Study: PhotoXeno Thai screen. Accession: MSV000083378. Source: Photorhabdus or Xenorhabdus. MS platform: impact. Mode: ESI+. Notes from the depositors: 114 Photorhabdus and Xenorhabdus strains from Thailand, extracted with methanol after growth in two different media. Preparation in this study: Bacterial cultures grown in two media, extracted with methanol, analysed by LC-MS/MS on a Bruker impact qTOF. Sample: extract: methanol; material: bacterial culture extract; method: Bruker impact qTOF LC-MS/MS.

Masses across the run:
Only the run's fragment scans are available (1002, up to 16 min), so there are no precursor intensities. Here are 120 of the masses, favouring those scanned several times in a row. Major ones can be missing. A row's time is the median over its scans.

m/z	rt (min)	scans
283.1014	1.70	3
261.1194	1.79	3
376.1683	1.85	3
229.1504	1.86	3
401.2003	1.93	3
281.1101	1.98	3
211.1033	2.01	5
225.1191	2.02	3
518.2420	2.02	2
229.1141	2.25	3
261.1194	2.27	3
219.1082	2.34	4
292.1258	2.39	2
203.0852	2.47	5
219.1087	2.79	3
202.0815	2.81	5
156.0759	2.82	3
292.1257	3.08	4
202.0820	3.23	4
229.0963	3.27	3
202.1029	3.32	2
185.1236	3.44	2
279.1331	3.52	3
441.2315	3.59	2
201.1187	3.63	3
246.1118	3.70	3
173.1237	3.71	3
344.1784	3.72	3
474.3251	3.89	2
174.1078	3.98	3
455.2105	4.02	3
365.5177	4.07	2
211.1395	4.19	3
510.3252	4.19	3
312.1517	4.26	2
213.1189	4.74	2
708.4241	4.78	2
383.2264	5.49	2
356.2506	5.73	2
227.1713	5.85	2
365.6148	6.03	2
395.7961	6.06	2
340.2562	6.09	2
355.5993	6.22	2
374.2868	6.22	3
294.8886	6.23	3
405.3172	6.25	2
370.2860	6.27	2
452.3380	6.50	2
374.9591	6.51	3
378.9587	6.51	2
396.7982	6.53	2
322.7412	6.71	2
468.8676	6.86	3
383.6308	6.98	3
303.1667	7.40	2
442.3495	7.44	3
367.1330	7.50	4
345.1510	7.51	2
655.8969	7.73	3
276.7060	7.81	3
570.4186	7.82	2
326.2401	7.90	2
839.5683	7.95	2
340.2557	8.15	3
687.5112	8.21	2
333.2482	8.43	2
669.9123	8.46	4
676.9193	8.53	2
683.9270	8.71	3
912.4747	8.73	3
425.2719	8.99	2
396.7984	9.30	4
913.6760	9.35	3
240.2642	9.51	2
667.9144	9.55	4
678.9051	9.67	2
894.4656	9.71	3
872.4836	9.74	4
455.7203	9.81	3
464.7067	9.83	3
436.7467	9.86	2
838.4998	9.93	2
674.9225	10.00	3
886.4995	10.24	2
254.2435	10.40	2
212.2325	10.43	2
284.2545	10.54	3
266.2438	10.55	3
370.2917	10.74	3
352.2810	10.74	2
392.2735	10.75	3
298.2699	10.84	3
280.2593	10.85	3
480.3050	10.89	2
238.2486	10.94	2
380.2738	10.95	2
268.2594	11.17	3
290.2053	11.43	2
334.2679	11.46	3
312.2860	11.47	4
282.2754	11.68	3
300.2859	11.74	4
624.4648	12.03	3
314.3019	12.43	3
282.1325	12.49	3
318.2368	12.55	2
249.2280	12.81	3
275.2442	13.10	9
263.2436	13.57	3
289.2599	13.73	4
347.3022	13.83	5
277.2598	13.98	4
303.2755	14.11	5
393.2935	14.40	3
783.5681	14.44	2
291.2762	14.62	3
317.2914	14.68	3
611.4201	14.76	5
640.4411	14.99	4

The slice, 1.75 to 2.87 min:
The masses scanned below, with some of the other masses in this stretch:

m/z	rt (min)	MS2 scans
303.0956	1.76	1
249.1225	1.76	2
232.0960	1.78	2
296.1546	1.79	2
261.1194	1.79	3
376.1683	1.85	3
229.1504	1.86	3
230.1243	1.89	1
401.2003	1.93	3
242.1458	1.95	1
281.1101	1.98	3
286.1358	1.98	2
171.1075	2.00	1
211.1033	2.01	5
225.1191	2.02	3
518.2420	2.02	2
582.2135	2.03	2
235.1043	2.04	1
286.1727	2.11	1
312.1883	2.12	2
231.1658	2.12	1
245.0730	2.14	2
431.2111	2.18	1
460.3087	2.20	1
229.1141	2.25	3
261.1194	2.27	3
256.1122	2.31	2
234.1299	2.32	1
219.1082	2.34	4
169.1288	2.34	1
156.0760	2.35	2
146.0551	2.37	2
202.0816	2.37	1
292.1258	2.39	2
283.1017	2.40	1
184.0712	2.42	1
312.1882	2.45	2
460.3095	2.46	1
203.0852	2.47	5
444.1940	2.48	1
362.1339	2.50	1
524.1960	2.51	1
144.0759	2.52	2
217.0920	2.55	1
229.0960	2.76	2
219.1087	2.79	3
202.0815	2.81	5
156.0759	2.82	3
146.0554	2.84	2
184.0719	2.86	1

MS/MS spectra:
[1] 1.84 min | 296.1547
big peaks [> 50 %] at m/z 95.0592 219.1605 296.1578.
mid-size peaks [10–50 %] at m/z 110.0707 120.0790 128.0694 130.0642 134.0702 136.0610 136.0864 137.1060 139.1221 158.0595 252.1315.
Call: No confident formula. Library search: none.

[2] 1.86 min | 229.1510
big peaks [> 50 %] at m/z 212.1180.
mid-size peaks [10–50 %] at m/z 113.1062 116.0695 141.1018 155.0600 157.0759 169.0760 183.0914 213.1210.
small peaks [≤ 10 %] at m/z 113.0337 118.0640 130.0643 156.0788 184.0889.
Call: Tentative composition C11H21N2O3+. The call may need more than this one scan. Much of the strong signal is not assigned to this ion.

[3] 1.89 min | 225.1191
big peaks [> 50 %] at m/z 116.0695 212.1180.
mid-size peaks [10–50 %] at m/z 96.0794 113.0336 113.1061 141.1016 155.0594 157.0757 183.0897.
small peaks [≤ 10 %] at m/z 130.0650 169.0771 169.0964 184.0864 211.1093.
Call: Tentative composition C11H17N2O3+. A better scan would help confirm this.
Peak assignments:
- m/z 96.0794 C6H10N+
- m/z 113.0336 C4H5N2O2+
- m/z 113.1061 C6H13N2+
- m/z 116.0695 C5H10NO2+
- m/z 130.0650 C9H8N+
- m/z 141.1016 C7H13N2O+
- m/z 155.0594 C10H7N2+
- m/z 157.0757 C10H9N2+
- m/z 169.0964 C8H13N2O2+

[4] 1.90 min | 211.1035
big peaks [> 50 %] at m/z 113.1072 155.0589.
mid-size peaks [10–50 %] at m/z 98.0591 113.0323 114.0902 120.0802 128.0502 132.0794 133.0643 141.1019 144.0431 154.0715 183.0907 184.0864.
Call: Low-mass fragments fit 113.1072 C6H13N2+, 113.0323 C4H5N2O2+. No confident formula. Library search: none.

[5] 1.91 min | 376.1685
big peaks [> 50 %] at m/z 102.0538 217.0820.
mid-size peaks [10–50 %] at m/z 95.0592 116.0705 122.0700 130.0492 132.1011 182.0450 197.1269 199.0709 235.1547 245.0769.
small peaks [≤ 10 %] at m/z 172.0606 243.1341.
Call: Ion C15H26N3O8+, likely [M+H]+ of C15H25N3O8; structure open. Likely class: Polypeptides.
Peak assignments:
- m/z 95.0592 C5H7N2+
- m/z 102.0538 C4H8NO2+
- m/z 116.0705 C5H10NO2+
- m/z 122.0700 C6H8N3+
- m/z 130.0492 C5H8NO3+
- m/z 132.1011 C6H14NO2+
- m/z 172.0606 C7H10NO4+
- m/z 182.0450 C8H8NO4+
- m/z 197.1269 C10H17N2O2+
- m/z 199.0709 C8H11N2O4+
- m/z 243.1341 C11H19N2O4+
Candidates for C15H25N3O8 [M+H]+, with the chance of each:
- 0.07 Asp-Glu-Ile, CCC(C)C(NC(=O)C(CCC(=O)O)NC(=O)C(N)CC(=O)O)C(=O)O
- 0.06 Asp-Glu-Leu, CC(C)CC(NC(=O)C(CCC(=O)O)NC(=O)C(N)CC(=O)O)C(=O)O
- 0.87 other

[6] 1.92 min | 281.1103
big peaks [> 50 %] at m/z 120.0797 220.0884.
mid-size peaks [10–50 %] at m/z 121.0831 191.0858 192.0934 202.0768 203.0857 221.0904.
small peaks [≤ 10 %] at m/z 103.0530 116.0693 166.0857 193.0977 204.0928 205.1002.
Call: Ion formula C13H17N2O5+; adduct and structure open. A better scan would help confirm this. Much of the strong signal is not assigned to this ion.

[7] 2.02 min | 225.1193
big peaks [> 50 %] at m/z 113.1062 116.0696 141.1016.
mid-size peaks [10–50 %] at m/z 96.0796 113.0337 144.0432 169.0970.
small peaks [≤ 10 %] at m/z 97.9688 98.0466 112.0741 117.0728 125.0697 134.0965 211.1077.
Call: Tentative composition C11H17N2O3+. A better scan would help confirm this.
Peak assignments:
- m/z 96.0796 C6H10N+
- m/z 112.0741 C6H10NO+
- m/z 113.0337 C4H5N2O2+
- m/z 113.1062 C6H13N2+
- m/z 116.0696 C5H10NO2+
- m/z 125.0697 C6H9N2O+
- m/z 134.0965 C9H12N+
- m/z 141.1016 C7H13N2O+
- m/z 144.0432 C9H6NO+
- m/z 169.0970 C8H13N2O2+
- m/z 211.1077 C10H15N2O3+

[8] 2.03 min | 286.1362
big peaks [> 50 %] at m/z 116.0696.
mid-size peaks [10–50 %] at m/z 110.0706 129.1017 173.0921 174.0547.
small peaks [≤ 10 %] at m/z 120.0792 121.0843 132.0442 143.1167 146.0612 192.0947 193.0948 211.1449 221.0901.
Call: Low-mass fragments fit 121.0843 C5H13O3+, 116.0696 C5H10NO2+. Candidate ion formulas, none certain: C12H20N3O5+, score 0.45. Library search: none.

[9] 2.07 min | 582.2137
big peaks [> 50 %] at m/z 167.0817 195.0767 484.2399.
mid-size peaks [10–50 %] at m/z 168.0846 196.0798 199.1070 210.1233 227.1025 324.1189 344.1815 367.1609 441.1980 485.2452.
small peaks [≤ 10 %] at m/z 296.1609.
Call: Ion C21H37N5O12P+, likely [M+H]+ of C21H36N5O12P; structure open.
Peak assignments:
- m/z 484.2399 C21H34N5O8+

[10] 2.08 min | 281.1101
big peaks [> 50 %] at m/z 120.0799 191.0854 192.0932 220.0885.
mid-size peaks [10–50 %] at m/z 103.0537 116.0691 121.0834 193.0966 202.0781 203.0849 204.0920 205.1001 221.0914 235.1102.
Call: Ion formula C13H17N2O5+; adduct and structure open. A better scan would help confirm this. Much of the strong signal is not assigned to this ion.

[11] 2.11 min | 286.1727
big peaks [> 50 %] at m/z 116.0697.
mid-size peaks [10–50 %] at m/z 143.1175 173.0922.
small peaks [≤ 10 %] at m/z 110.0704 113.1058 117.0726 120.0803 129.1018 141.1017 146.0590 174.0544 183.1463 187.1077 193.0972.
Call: Low-mass fragments fit 116.0697 C5H10NO2+, 113.1058 C6H13N2+. Candidate ion formulas, none certain: C13H24N3O4+, score 0.12. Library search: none. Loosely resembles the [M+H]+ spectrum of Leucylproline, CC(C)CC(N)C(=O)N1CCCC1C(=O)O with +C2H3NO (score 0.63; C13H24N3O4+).

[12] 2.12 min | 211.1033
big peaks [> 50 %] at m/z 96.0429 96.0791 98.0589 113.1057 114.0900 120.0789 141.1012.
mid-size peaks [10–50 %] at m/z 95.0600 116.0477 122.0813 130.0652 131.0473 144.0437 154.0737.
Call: Low-mass fragments fit 113.1057 C6H13N2+. No confident formula. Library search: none.

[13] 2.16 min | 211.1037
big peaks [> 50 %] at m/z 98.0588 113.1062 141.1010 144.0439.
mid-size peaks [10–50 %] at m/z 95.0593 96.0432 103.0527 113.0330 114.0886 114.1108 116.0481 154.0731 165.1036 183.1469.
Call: Tentative composition C10H15N2O3+. A better scan would help confirm this.
Peak assignments:
- m/z 95.0593 C5H7N2+
- m/z 96.0432 C5H6NO+
- m/z 98.0588 C5H8NO+
- m/z 103.0527 C8H7+
- m/z 113.0330 C4H5N2O2+
- m/z 113.1062 C6H13N2+
- m/z 116.0481 C8H6N+
- m/z 141.1010 C7H13N2O+
- m/z 144.0439 C9H6NO+

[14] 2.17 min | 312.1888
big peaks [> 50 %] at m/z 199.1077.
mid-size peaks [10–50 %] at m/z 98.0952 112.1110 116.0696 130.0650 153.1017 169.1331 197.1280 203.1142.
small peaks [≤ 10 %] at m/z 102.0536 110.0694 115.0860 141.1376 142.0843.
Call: Low-mass fragments fit 141.1376 C8H17N2+, 116.0696 C5H10NO2+, 115.0860 C5H11N2O+, 112.1110 C7H14N+, 102.0536 C4H8NO2+, 98.0952 C6H12N+. Candidate ion formulas, none certain: C15H26N3O4+, score 0.33. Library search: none.

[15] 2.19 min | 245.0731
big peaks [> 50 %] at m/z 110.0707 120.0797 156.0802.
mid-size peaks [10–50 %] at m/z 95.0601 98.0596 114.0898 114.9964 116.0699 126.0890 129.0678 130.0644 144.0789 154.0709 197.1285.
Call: Candidate ion formulas, none certain: C13H13N2OS+, score 0.65. Top candidate: [M+H]+ of C13H12N2OS. Under C13H13N2OS+: assigned ions: 156.0802 C11H10N+, 144.0789 C10H10N+, 130.0644 C9H8N+, 129.0678 C10H9+, 114.9964 C3H3N2OS+, 98.0596 C5H8NO+, 95.0601 C5H7N2+. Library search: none.

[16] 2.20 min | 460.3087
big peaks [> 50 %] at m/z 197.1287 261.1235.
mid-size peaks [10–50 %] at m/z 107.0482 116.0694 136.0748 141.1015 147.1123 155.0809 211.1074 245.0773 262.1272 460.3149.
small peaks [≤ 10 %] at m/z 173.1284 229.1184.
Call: Low-mass fragments fit 116.0694 C5H10NO2+. No confident formula. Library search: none.

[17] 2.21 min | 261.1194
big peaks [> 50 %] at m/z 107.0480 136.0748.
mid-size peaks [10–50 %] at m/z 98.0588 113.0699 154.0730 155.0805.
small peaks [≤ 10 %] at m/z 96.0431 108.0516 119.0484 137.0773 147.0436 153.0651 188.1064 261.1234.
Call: [M+H]+ of C14H16N2O3; probably cyclo(tyrosyl-prolyl), O=C1NC(Cc2ccc(O)cc2)C(=O)N2CCCC12 or a near isomer. Likely class: Carboxylic acids and derivatives.
Peak assignments:
- m/z 96.0431 C5H6NO+
- m/z 98.0588 C5H8NO+
- m/z 107.0480 C7H7O+
- m/z 113.0699 C5H9N2O+
- m/z 119.0484 C8H7O+
- m/z 136.0748 C8H10NO+
- m/z 147.0436 C9H7O2+
- m/z 155.0805 C7H11N2O2+
- m/z 261.1234 C14H17N2O3+ precursor

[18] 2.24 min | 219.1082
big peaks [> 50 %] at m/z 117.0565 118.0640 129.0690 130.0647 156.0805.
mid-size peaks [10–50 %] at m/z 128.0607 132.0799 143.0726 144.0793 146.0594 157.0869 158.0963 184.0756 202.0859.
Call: Ion C12H15N2O2+, likely [M+H]+ of C12H14N2O2; structure open.
Peak assignments:
- m/z 118.0640 C8H8N+
- m/z 129.0690 C10H9+
- m/z 130.0647 C9H8N+
- m/z 132.0799 C9H10N+
- m/z 144.0793 C10H10N+
- m/z 146.0594 C9H8NO+
- m/z 156.0805 C11H10N+
- m/z 158.0963 C11H12N+
- m/z 184.0756 C12H10NO+
- m/z 202.0859 C12H12NO2+

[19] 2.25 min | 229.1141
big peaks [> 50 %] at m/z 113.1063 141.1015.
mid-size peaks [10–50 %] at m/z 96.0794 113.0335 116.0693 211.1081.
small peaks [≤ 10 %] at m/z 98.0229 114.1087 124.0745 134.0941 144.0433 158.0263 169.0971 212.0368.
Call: Ion C10H17N2O4+, likely [M+H]+ of C10H16N2O4; structure open. A better scan would help confirm this.
Peak assignments:
- m/z 96.0794 C6H10N+
- m/z 98.0229 C4H4NO2+
- m/z 113.0335 C4H5N2O2+
- m/z 113.1063 C6H13N2+
- m/z 116.0693 C5H10NO2+
- m/z 124.0745 C7H10NO+
- m/z 134.0941 C9H12N+
- m/z 141.1015 C7H13N2O+
- m/z 144.0433 C9H6NO+
- m/z 169.0971 C8H13N2O2+
- m/z 211.1081 C10H15N2O3+

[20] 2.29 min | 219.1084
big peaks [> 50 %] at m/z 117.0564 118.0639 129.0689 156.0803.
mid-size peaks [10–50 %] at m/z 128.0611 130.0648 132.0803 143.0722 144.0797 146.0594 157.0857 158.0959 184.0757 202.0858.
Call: Ion C12H15N2O2+, likely [M+H]+ of C12H14N2O2; structure open.
Peak assignments:
- m/z 118.0639 C8H8N+
- m/z 129.0689 C10H9+
- m/z 130.0648 C9H8N+
- m/z 132.0803 C9H10N+
- m/z 144.0797 C10H10N+
- m/z 146.0594 C9H8NO+
- m/z 156.0803 C11H10N+
- m/z 158.0959 C11H12N+
- m/z 184.0757 C12H10NO+
- m/z 202.0858 C12H12NO2+

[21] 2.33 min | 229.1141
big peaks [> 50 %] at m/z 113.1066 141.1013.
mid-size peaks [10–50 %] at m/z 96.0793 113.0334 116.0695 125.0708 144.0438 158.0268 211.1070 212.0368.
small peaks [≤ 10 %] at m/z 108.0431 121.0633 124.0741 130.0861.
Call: Ion C10H17N2O4+, likely [M+H]+ of C10H16N2O4; structure open. A better scan would help confirm this.
Peak assignments:
- m/z 96.0793 C6H10N+
- m/z 108.0431 C6H6NO+
- m/z 113.0334 C4H5N2O2+
- m/z 113.1066 C6H13N2+
- m/z 116.0695 C5H10NO2+
- m/z 121.0633 C8H9O+
- m/z 124.0741 C7H10NO+
- m/z 125.0708 C6H9N2O+
- m/z 130.0861 C6H12NO2+
- m/z 141.1013 C7H13N2O+
- m/z 144.0438 C9H6NO+
- m/z 211.1070 C10H15N2O3+

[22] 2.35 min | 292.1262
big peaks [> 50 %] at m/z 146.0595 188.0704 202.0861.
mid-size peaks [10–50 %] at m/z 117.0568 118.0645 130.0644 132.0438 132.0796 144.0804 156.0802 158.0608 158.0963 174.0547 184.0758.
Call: Ion C14H18N3O4+, likely [M+H]+ of C14H17N3O4; structure open. Likely class: Carboxylic acids and derivatives. A better scan would help confirm this.
Peak assignments:
- m/z 118.0645 C8H8N+
- m/z 130.0644 C9H8N+
- m/z 132.0438 C8H6NO+
- m/z 132.0796 C9H10N+
- m/z 144.0804 C10H10N+
- m/z 146.0595 C9H8NO+
- m/z 156.0802 C11H10N+
- m/z 158.0608 C10H8NO+
- m/z 158.0963 C11H12N+
- m/z 174.0547 C10H8NO2+
- m/z 184.0758 C12H10NO+
- m/z 188.0704 C11H10NO2+
- m/z 202.0861 C12H12NO2+

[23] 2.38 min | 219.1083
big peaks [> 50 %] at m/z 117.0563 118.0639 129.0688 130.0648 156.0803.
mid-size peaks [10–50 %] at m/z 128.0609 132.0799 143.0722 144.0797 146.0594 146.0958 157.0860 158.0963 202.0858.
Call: Ion C12H15N2O2+, likely [M+H]+ of C12H14N2O2; structure open.
Peak assignments:
- m/z 118.0639 C8H8N+
- m/z 129.0688 C10H9+
- m/z 130.0648 C9H8N+
- m/z 132.0799 C9H10N+
- m/z 144.0797 C10H10N+
- m/z 146.0594 C9H8NO+
- m/z 146.0958 C10H12N+
- m/z 156.0803 C11H10N+
- m/z 158.0963 C11H12N+
- m/z 202.0858 C12H12NO2+

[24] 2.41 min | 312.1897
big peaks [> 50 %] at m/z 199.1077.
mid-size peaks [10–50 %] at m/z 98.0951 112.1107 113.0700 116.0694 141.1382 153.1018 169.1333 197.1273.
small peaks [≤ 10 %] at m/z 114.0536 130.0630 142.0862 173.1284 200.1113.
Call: Low-mass fragments fit 141.1382 C8H17N2+, 116.0694 C5H10NO2+, 112.1107 C7H14N+, 98.0951 C6H12N+. Candidate ion formulas, none certain: C15H26N3O4+, score 0.39. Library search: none.

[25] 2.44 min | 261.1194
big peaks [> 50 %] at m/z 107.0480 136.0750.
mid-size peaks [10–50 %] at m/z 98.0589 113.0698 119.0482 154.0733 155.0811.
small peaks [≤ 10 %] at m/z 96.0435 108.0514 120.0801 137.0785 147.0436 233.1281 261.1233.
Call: [M+H]+ of C14H16N2O3; probably cyclo(tyrosyl-prolyl), O=C1NC(Cc2ccc(O)cc2)C(=O)N2CCCC12 or a near isomer. Likely class: Carboxylic acids and derivatives.
Peak assignments:
- m/z 96.0435 C5H6NO+
- m/z 98.0589 C5H8NO+
- m/z 107.0480 C7H7O+
- m/z 113.0698 C5H9N2O+
- m/z 119.0482 C8H7O+
- m/z 136.0750 C8H10NO+
- m/z 155.0811 C7H11N2O2+
- m/z 261.1233 C14H17N2O3+ precursor

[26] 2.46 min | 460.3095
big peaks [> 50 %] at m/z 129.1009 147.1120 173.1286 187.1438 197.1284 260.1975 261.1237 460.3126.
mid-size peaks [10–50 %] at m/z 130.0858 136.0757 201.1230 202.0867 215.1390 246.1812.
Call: No confident formula. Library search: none.

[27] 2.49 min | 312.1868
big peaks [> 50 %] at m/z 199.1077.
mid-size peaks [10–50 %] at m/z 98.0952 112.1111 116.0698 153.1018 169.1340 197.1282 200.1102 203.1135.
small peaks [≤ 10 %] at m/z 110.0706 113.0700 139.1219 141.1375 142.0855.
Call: Low-mass fragments fit 141.1375 C8H17N2+, 116.0698 C5H10NO2+, 112.1111 C7H14N+, 98.0952 C6H12N+. No confident formula. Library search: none.

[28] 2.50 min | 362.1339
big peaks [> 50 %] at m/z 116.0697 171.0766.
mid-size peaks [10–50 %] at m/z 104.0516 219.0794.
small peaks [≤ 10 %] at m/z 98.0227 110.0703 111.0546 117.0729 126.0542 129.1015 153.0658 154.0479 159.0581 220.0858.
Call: Tentatively Asp-Met-Pro, CSCCC(NC(=O)C(N)CC(=O)O)C(=O)N1CCCC1C(=O)O or a related isomer (C14H23N3O6S, [M+H]+). Likely class: Carboxylic acids and derivatives.
Peak assignments:
- m/z 104.0516 C4H10NS+
- m/z 110.0703 C5H8N3+
- m/z 111.0546 C5H7N2O+
- m/z 116.0697 C5H10NO2+
- m/z 126.0542 C6H8NO2+
- m/z 129.1015 C6H13N2O+
- m/z 153.0658 C7H9N2O2+
- m/z 154.0479 C7H8NO3+
- m/z 159.0581 C6H11N2OS+
- m/z 171.0766 C7H11N2O3+
- m/z 219.0794 C8H15N2O3S+
Candidates for C14H23N3O6S [M+H]+, with the chance of each:
- 0.41 Asp-Met-Pro, CSCCC(NC(=O)C(N)CC(=O)O)C(=O)N1CCCC1C(=O)O
- 0.04 Met-Asp-Pro, CSCCC(N)C(=O)NC(CC(=O)O)C(=O)N1CCCC1C(=O)O
- 0.55 other

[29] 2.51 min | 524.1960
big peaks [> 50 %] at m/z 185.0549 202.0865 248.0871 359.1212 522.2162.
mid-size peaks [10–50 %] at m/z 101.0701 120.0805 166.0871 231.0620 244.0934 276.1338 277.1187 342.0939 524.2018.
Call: Ion C22H30N5O10+, likely [M+H]+ of C22H29N5O10; structure open. Likely class: Polypeptides.
Peak assignments:
- m/z 101.0701 C4H9N2O+
- m/z 166.0871 C9H12NO2+
- m/z 185.0549 C7H9N2O4+
- m/z 202.0865 C12H12NO2+
- m/z 248.0871 C8H14N3O6+
- m/z 524.2018 C22H30N5O10+ precursor
Candidates for C22H29N5O10 [M+H]+, with the chance of each:
- 0.16 NC(=O)CCC(NC(=O)C(CC(=O)O)NC(=O)C(N)CC(=O)O)C(=O)NC(Cc1ccccc1)C(=O)O (in silico)
- 0.84 other

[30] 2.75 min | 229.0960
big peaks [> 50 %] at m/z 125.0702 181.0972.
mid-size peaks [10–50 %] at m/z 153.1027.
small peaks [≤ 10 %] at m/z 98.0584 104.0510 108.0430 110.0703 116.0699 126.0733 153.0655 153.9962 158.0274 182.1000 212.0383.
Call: Tentatively cyclo(methionylpropyl), CSCCC1NC(=O)C2CCCN2C1=O or a related isomer (C10H16N2O2S, [M+H]+).
Peak assignments:
- m/z 98.0584 C5H8NO+
- m/z 104.0510 C4H10NS+
- m/z 116.0699 C5H10NO2+
- m/z 125.0702 C6H9N2O+
- m/z 153.1027 C8H13N2O+
- m/z 158.0274 C6H8NO2S+
- m/z 181.0972 C9H13N2O2+

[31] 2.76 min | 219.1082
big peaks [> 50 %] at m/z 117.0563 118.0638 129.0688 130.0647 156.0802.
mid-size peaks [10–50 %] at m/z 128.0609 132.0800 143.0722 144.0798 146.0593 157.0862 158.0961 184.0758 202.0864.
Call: Ion C12H15N2O2+, likely [M+H]+ of C12H14N2O2; structure open.
Peak assignments:
- m/z 118.0638 C8H8N+
- m/z 129.0688 C10H9+
- m/z 130.0647 C9H8N+
- m/z 132.0800 C9H10N+
- m/z 144.0798 C10H10N+
- m/z 146.0593 C9H8NO+
- m/z 156.0802 C11H10N+
- m/z 158.0961 C11H12N+
- m/z 184.0758 C12H10NO+
- m/z 202.0864 C12H12NO2+

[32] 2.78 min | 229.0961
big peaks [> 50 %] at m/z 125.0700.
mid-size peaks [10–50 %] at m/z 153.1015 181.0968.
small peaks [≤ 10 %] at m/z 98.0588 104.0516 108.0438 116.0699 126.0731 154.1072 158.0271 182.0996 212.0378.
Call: Tentatively cyclo(methionylpropyl), CSCCC1NC(=O)C2CCCN2C1=O or a related isomer (C10H16N2O2S, [M+H]+).
Peak assignments:
- m/z 98.0588 C5H8NO+
- m/z 116.0699 C5H10NO2+
- m/z 125.0700 C6H9N2O+
- m/z 153.1015 C8H13N2O+
- m/z 181.0968 C9H13N2O2+

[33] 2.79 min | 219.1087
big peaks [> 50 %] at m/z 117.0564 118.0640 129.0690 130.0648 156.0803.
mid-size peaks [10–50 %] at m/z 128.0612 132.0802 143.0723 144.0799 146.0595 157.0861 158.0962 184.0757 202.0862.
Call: Ion C12H15N2O2+, likely [M+H]+ of C12H14N2O2; structure open.
Peak assignments:
- m/z 118.0640 C8H8N+
- m/z 129.0690 C10H9+
- m/z 130.0648 C9H8N+
- m/z 132.0802 C9H10N+
- m/z 144.0799 C10H10N+
- m/z 146.0595 C9H8NO+
- m/z 156.0803 C11H10N+
- m/z 158.0962 C11H12N+
- m/z 184.0757 C12H10NO+
- m/z 202.0862 C12H12NO2+

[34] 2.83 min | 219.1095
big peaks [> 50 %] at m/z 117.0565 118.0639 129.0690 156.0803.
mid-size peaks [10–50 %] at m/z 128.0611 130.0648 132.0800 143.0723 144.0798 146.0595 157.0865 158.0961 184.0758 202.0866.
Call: Ion C12H15N2O2+, likely [M+H]+ of C12H14N2O2; structure open.
Peak assignments:
- m/z 118.0639 C8H8N+
- m/z 129.0690 C10H9+
- m/z 130.0648 C9H8N+
- m/z 132.0800 C9H10N+
- m/z 144.0798 C10H10N+
- m/z 146.0595 C9H8NO+
- m/z 156.0803 C11H10N+
- m/z 158.0961 C11H12N+
- m/z 184.0758 C12H10NO+
- m/z 202.0866 C12H12NO2+

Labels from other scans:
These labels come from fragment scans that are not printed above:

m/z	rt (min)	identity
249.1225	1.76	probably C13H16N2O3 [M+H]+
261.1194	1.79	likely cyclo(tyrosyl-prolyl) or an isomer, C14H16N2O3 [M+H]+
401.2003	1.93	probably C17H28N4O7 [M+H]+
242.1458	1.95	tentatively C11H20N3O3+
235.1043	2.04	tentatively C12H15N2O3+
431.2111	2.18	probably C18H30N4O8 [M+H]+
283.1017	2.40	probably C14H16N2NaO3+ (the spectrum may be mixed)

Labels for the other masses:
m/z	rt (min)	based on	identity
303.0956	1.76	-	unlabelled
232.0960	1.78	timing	probably [M+H-NH3]+ of the molecule that gives 249.1225 (C13H16N2O3)
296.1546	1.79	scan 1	unlabelled
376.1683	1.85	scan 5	probably C15H25N3O8 [M+H]+
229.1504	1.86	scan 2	tentatively C11H21N2O3+ (the spectrum may be mixed)
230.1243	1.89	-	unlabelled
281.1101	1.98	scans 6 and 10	probably C13H17N2O5+ (the spectrum may be mixed)
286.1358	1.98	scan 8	unlabelled
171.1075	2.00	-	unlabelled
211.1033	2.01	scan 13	tentatively C10H15N2O3+
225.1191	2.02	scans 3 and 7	tentatively C11H17N2O3+
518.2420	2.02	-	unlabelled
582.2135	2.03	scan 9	probably C21H36N5O12P [M+H]+
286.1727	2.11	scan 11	unlabelled
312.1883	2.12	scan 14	unlabelled
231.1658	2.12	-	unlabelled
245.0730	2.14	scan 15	unlabelled
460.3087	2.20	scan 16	unlabelled
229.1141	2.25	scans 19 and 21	probably C10H16N2O4 [M+H]+
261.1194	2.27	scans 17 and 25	likely cyclo(tyrosyl-prolyl) or an isomer, C14H16N2O3 [M+H]+
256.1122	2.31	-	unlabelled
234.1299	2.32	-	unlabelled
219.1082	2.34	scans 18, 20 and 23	probably C12H14N2O2 [M+H]+
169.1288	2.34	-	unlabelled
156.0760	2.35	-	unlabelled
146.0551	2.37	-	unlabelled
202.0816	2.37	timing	probably [M+H-NH3]+ of the molecule that gives 219.1082 (C12H14N2O2)
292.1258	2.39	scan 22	probably C14H17N3O4 [M+H]+
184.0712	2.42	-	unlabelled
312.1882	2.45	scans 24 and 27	unlabelled
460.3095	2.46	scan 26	unlabelled
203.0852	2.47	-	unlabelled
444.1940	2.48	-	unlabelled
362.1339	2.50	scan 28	tentatively Asp-Met-Pro or an isomer, C14H23N3O6S [M+H]+
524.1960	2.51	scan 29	probably C22H29N5O10 [M+H]+
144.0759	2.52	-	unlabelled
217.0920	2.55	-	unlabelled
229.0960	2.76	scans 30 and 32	tentatively cyclo(methionylpropyl) or an isomer, C10H16N2O2S [M+H]+
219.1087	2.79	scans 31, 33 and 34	probably C12H14N2O2 [M+H]+
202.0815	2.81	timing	probably [M+H-NH3]+ of the molecule that gives 219.1087 (C12H14N2O2)
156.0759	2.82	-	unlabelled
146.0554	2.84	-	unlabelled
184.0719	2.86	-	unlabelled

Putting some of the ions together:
- At 1.76 min, 2 masses probably come from one molecule, C13H16N2O3: 249.1225 [M+H]+ and 232.0960 [M+H-NH3]+.
- At 2.34 min, 2 masses probably come from one molecule, C12H14N2O2: 219.1082 [M+H]+ and 202.0816 [M+H-NH3]+.
- At 2.79 min, 2 masses probably come from one molecule, C12H14N2O2: 219.1087 [M+H]+ and 202.0815 [M+H-NH3]+.